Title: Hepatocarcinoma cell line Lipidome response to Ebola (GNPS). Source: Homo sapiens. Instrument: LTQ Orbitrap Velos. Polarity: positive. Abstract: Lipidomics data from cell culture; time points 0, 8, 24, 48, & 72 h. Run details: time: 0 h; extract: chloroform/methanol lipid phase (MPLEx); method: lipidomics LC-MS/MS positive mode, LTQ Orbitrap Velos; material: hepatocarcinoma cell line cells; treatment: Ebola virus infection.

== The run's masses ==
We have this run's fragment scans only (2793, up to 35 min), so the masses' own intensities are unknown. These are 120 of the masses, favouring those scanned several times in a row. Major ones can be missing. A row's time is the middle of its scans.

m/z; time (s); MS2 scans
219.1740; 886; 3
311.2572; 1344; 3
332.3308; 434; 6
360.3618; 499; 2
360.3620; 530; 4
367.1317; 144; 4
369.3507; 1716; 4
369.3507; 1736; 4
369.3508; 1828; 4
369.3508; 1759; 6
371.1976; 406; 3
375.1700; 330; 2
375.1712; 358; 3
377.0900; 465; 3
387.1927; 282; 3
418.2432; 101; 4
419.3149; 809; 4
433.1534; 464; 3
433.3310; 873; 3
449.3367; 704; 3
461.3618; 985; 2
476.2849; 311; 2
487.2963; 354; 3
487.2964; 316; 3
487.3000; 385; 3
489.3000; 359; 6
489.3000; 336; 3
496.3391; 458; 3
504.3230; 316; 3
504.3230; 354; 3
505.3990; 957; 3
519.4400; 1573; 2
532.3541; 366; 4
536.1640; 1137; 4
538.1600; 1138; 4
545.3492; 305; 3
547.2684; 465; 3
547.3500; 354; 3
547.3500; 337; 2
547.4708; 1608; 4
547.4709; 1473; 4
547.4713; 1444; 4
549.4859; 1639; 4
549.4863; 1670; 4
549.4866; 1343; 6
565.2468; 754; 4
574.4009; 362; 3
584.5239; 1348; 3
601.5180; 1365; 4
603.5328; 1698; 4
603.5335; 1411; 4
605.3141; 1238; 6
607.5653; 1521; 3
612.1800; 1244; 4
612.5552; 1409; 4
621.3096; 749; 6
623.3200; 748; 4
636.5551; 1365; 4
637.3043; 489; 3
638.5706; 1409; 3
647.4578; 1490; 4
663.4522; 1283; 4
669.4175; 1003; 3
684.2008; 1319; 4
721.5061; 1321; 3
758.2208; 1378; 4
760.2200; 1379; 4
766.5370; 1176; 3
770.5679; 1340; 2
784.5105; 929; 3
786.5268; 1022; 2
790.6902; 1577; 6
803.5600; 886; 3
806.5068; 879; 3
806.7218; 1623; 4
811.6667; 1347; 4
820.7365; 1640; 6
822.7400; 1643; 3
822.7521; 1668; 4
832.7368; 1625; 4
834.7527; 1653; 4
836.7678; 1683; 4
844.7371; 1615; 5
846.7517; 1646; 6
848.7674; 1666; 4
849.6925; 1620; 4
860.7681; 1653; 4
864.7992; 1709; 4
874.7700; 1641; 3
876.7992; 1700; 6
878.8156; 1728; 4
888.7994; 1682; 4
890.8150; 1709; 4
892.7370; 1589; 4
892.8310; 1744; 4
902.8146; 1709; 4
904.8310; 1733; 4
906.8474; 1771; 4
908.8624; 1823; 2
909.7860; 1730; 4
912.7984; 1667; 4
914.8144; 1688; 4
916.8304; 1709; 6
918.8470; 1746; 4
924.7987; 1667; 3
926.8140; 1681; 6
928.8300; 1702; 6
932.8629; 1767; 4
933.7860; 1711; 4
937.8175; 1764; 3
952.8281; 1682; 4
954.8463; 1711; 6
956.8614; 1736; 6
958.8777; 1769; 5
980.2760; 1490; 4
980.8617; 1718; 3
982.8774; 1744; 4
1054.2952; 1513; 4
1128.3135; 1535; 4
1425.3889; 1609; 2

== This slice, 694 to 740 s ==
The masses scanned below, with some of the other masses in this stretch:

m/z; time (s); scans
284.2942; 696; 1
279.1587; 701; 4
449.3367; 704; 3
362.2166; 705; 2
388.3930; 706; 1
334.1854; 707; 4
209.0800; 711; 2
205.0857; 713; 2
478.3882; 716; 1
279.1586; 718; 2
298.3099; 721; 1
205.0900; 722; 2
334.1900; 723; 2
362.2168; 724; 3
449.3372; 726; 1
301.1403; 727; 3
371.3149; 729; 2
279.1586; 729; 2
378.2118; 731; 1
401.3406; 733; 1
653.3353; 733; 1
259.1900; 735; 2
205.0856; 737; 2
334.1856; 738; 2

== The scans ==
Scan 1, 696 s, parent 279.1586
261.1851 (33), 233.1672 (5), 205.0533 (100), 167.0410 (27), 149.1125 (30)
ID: Ion formula C16H23O4+; adduct and structure open. This scan alone may not settle the call. Much of the strong signal is not assigned to this ion.

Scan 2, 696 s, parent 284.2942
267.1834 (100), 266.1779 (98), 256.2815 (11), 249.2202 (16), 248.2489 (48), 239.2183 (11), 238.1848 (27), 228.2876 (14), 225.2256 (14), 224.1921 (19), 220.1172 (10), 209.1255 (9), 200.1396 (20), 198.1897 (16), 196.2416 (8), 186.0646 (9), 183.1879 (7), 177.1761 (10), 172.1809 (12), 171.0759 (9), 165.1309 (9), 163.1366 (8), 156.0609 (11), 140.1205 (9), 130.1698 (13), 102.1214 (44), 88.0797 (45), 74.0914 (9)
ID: Ion formula probably C18H38NO+. Much of the strong signal is not assigned to this ion.

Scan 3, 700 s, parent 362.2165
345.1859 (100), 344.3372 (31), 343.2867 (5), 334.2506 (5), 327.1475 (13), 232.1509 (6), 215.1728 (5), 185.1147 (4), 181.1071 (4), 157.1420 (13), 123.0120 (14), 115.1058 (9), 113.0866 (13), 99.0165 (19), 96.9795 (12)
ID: Ion formula probably C17H32NO7+. This scan alone may not settle the call.

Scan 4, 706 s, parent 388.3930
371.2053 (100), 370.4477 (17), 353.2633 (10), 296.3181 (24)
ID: Ion formula probably C27H50N+. This scan alone may not settle the call.

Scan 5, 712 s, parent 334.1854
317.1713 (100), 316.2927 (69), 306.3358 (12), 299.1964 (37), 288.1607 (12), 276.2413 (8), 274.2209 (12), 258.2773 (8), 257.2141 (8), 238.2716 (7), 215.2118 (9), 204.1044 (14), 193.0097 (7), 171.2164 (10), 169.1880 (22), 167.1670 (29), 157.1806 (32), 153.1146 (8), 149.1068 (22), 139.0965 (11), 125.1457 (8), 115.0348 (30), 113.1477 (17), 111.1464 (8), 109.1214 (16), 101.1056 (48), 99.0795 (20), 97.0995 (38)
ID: Ion formula probably C15H28NO7+. This scan alone may not settle the call. Much of the strong signal is not assigned to this ion.

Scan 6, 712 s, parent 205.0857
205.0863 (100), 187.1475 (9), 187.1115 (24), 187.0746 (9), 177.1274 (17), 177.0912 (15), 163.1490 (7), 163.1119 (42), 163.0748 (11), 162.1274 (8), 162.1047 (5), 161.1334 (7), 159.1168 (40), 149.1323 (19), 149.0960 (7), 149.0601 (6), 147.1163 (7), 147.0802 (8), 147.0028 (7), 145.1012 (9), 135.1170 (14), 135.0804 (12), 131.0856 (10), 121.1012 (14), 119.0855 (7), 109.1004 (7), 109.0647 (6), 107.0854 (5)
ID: Ion formula probably C12H13O3+. This scan alone may not settle the call.

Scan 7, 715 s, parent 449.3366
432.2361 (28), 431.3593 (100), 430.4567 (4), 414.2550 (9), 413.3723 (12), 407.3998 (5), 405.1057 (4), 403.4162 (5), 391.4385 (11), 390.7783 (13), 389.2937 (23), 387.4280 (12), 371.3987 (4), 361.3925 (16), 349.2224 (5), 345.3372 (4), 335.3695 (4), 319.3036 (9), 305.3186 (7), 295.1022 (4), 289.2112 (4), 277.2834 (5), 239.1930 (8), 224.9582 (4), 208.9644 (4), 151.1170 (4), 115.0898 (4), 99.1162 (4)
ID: Ion formula probably C26H45N2O4+. This scan alone may not settle the call. Much of the strong signal is not assigned to this ion.

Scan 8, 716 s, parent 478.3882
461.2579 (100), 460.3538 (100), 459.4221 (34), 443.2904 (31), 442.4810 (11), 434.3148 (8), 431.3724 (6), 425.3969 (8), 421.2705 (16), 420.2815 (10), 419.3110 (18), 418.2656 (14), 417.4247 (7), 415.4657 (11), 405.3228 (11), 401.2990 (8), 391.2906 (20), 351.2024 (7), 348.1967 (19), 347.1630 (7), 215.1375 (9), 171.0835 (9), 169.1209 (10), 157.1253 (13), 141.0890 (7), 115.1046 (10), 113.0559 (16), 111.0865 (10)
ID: Ion formula probably C29H52NO4+. Much of the strong signal is not assigned to this ion.

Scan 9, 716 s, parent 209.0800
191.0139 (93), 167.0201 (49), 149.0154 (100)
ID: Ion formula probably C11H13O4+. This scan alone may not settle the call. Much of the strong signal is not assigned to this ion.

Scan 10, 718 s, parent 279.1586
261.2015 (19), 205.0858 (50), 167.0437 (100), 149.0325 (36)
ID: Ion formula C16H23O4+; adduct and structure open. This scan alone may not settle the call. Much of the strong signal is not assigned to this ion.

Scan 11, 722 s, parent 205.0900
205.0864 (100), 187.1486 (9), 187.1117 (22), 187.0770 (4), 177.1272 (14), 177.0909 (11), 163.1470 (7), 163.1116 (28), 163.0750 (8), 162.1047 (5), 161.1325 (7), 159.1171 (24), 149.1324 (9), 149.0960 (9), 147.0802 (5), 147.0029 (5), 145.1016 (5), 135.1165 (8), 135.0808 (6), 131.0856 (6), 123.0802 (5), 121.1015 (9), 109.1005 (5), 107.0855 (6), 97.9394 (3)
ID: Low-mass fragments fit 109.1005 C8H13+.

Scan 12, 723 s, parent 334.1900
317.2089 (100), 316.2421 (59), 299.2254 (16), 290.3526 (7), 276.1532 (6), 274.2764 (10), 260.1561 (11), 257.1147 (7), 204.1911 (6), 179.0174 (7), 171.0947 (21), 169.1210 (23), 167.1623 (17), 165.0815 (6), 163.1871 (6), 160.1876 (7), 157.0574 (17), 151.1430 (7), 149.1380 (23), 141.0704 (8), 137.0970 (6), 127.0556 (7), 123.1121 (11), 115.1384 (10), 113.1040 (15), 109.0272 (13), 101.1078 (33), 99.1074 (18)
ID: Low-mass fragments fit 141.0704 C11H9+, 101.1078 C5H13N2+.

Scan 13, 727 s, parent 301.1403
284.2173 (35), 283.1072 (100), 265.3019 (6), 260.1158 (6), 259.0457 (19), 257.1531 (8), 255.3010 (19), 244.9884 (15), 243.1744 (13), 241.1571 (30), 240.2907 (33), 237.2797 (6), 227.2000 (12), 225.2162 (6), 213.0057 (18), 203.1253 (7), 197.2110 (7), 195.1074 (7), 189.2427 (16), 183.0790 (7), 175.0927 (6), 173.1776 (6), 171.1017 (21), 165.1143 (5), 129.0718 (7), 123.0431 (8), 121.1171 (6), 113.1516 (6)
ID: Ion formula C16H22NaO4+; adduct and structure open. This scan alone may not settle the call. Much of the strong signal is not assigned to this ion.

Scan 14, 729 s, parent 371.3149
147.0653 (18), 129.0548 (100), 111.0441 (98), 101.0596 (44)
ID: [M+H]+ of C22H42O4, probably Di(2-ethylhexyl) adipate, CCCCC(CC)COC(=O)CCCCC(=O)OCC(CC)CCCC. (p = 0.76). Class: Fatty Acyls.
Structure candidates for C22H42O4 [M+H]+, most likely first: Di(2-ethylhexyl) adipate, CCCCC(CC)COC(=O)CCCCC(=O)OCC(CC)CCCC, p=0.76; Dioctyl adipate, CCCCCCCCOC(=O)CCCCC(=O)OCCCCCCCC, p=0.07; none of these, p=0.17
Fragment ions: 147.0653: C6H11O4+; 129.0548: C6H9O3+; 111.0441: C6H7O2+; 101.0596: C5H9O2+

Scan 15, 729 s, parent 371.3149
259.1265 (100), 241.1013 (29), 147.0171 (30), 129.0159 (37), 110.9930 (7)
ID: Ion formula C22H43O4+; adduct and structure open. This scan alone may not settle the call. Much of the strong signal is not assigned to this ion.

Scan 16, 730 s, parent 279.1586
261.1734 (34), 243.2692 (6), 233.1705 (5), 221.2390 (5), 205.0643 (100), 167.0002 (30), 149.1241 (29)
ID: Ion formula C16H23O4+; adduct and structure open. This scan alone may not settle the call. Much of the strong signal is not assigned to this ion.

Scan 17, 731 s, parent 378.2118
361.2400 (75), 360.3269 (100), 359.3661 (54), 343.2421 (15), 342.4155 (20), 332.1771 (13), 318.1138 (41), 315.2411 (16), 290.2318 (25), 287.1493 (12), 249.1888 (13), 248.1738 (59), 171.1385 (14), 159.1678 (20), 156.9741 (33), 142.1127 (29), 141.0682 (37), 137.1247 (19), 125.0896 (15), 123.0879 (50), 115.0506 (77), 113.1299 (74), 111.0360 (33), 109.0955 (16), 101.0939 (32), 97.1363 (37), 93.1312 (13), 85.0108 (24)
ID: Neutral losses: C3H9NO2 to 287.1493. Low-mass fragments fit 171.1385 C10H19O2+, 115.0506 C4H7N2O2+.

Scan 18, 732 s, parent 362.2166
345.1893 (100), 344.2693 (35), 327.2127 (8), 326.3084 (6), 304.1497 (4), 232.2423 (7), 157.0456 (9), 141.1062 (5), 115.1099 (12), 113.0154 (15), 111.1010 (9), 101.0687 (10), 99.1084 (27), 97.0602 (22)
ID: Ion formula C17H32NO7+; adduct and structure open. This scan alone may not settle the call.

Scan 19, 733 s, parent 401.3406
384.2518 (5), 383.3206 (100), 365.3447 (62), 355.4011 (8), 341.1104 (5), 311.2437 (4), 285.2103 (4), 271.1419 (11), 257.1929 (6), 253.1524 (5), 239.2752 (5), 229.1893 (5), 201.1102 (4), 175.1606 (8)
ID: Ion formula probably C27H45O2+. This scan alone may not settle the call. Much of the strong signal is not assigned to this ion.

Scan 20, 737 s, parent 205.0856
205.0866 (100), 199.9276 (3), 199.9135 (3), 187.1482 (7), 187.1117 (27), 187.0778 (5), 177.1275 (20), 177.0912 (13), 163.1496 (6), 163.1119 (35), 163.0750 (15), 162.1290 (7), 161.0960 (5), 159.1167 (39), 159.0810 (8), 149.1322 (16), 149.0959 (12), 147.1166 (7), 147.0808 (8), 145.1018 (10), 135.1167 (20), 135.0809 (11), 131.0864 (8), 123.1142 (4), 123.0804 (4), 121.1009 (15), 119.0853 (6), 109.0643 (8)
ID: Ion formula probably C12H13O3+. This scan alone may not settle the call.

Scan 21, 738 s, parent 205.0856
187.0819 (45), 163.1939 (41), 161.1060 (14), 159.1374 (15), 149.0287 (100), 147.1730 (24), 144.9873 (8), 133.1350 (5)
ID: Ion formula C12H13O3+; adduct and structure open. May be an in-source fragment. Much of the strong signal is not assigned to this ion.

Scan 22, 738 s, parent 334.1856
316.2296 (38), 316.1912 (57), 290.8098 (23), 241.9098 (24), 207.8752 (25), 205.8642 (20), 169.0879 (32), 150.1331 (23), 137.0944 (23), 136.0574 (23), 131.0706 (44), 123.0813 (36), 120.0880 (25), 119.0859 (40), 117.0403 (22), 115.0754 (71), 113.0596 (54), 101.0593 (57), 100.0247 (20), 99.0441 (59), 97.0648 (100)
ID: Ion formula probably C15H28NO7+. This spectrum alone may not be enough to confirm it. (p = 0.79).
Fragment ions: 169.0879: C12H11N+•; 131.0706: C6H11O3+; 123.0813: C8H11O+; 119.0859: C9H11+; 115.0754: C6H11O2+; 113.0596: C6H9O2+; 101.0593: C5H9O2+; 99.0441: C5H7O2+; 97.0648: C6H9O+

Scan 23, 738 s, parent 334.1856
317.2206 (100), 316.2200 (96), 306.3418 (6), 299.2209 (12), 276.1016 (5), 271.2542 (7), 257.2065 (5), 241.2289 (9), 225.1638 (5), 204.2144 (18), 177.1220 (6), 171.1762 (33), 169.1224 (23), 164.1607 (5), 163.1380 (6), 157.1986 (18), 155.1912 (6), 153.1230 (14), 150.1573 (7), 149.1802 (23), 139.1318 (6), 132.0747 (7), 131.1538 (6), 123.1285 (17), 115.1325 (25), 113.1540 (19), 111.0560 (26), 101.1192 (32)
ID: Low-mass fragments fit 169.1224 C10H17O2+, 131.1538 C7H19N2+.

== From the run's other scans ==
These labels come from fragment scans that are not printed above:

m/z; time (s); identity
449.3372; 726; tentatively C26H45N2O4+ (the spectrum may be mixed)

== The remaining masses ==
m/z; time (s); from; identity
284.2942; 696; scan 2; tentatively C18H38NO+ (the spectrum may be mixed)
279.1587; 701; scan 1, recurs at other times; probably C16H23O4+ (the spectrum may be mixed) (perhaps background, or a peak's tail)
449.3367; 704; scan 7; tentatively C26H45N2O4+ (the spectrum may be mixed)
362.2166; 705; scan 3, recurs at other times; tentatively C17H32NO7+ (perhaps background, or a peak's tail)
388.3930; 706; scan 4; tentatively C27H50N+
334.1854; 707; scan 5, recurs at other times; tentatively C15H28NO7+ (the spectrum may be mixed) (perhaps background, or a peak's tail)
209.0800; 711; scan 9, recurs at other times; tentatively C11H13O4+ (the spectrum may be mixed) (perhaps background, or a peak's tail)
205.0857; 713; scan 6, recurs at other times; tentatively C12H13O3+ (perhaps background, or a peak's tail)
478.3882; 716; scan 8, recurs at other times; tentatively C29H52NO4+ (the spectrum may be mixed) (perhaps background, or a peak's tail)
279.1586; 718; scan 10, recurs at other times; probably C16H23O4+ (the spectrum may be mixed) (perhaps background, or a peak's tail)
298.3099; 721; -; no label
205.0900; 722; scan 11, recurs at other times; no label (perhaps background, or a peak's tail)
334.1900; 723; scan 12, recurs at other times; no label (perhaps background, or a peak's tail)
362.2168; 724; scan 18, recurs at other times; probably C17H32NO7+ (perhaps background, or a peak's tail)
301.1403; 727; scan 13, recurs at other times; probably C16H22NaO4+ (the spectrum may be mixed) (perhaps background, or a peak's tail)
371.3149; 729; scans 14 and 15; likely Di(2-ethylhexyl) adipate, C22H42O4 [M+H]+, usually a lab contaminant
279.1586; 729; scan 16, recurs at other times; probably C16H23O4+ (the spectrum may be mixed) (perhaps background, or a peak's tail)
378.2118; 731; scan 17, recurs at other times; no label (perhaps background, or a peak's tail)
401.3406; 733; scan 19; tentatively C27H45O2+ (the spectrum may be mixed)
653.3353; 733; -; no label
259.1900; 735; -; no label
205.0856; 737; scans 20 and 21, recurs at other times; tentatively C12H13O3+ (perhaps background, or a peak's tail)
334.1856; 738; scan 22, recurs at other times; tentatively C15H28NO7+ (perhaps background, or a peak's tail)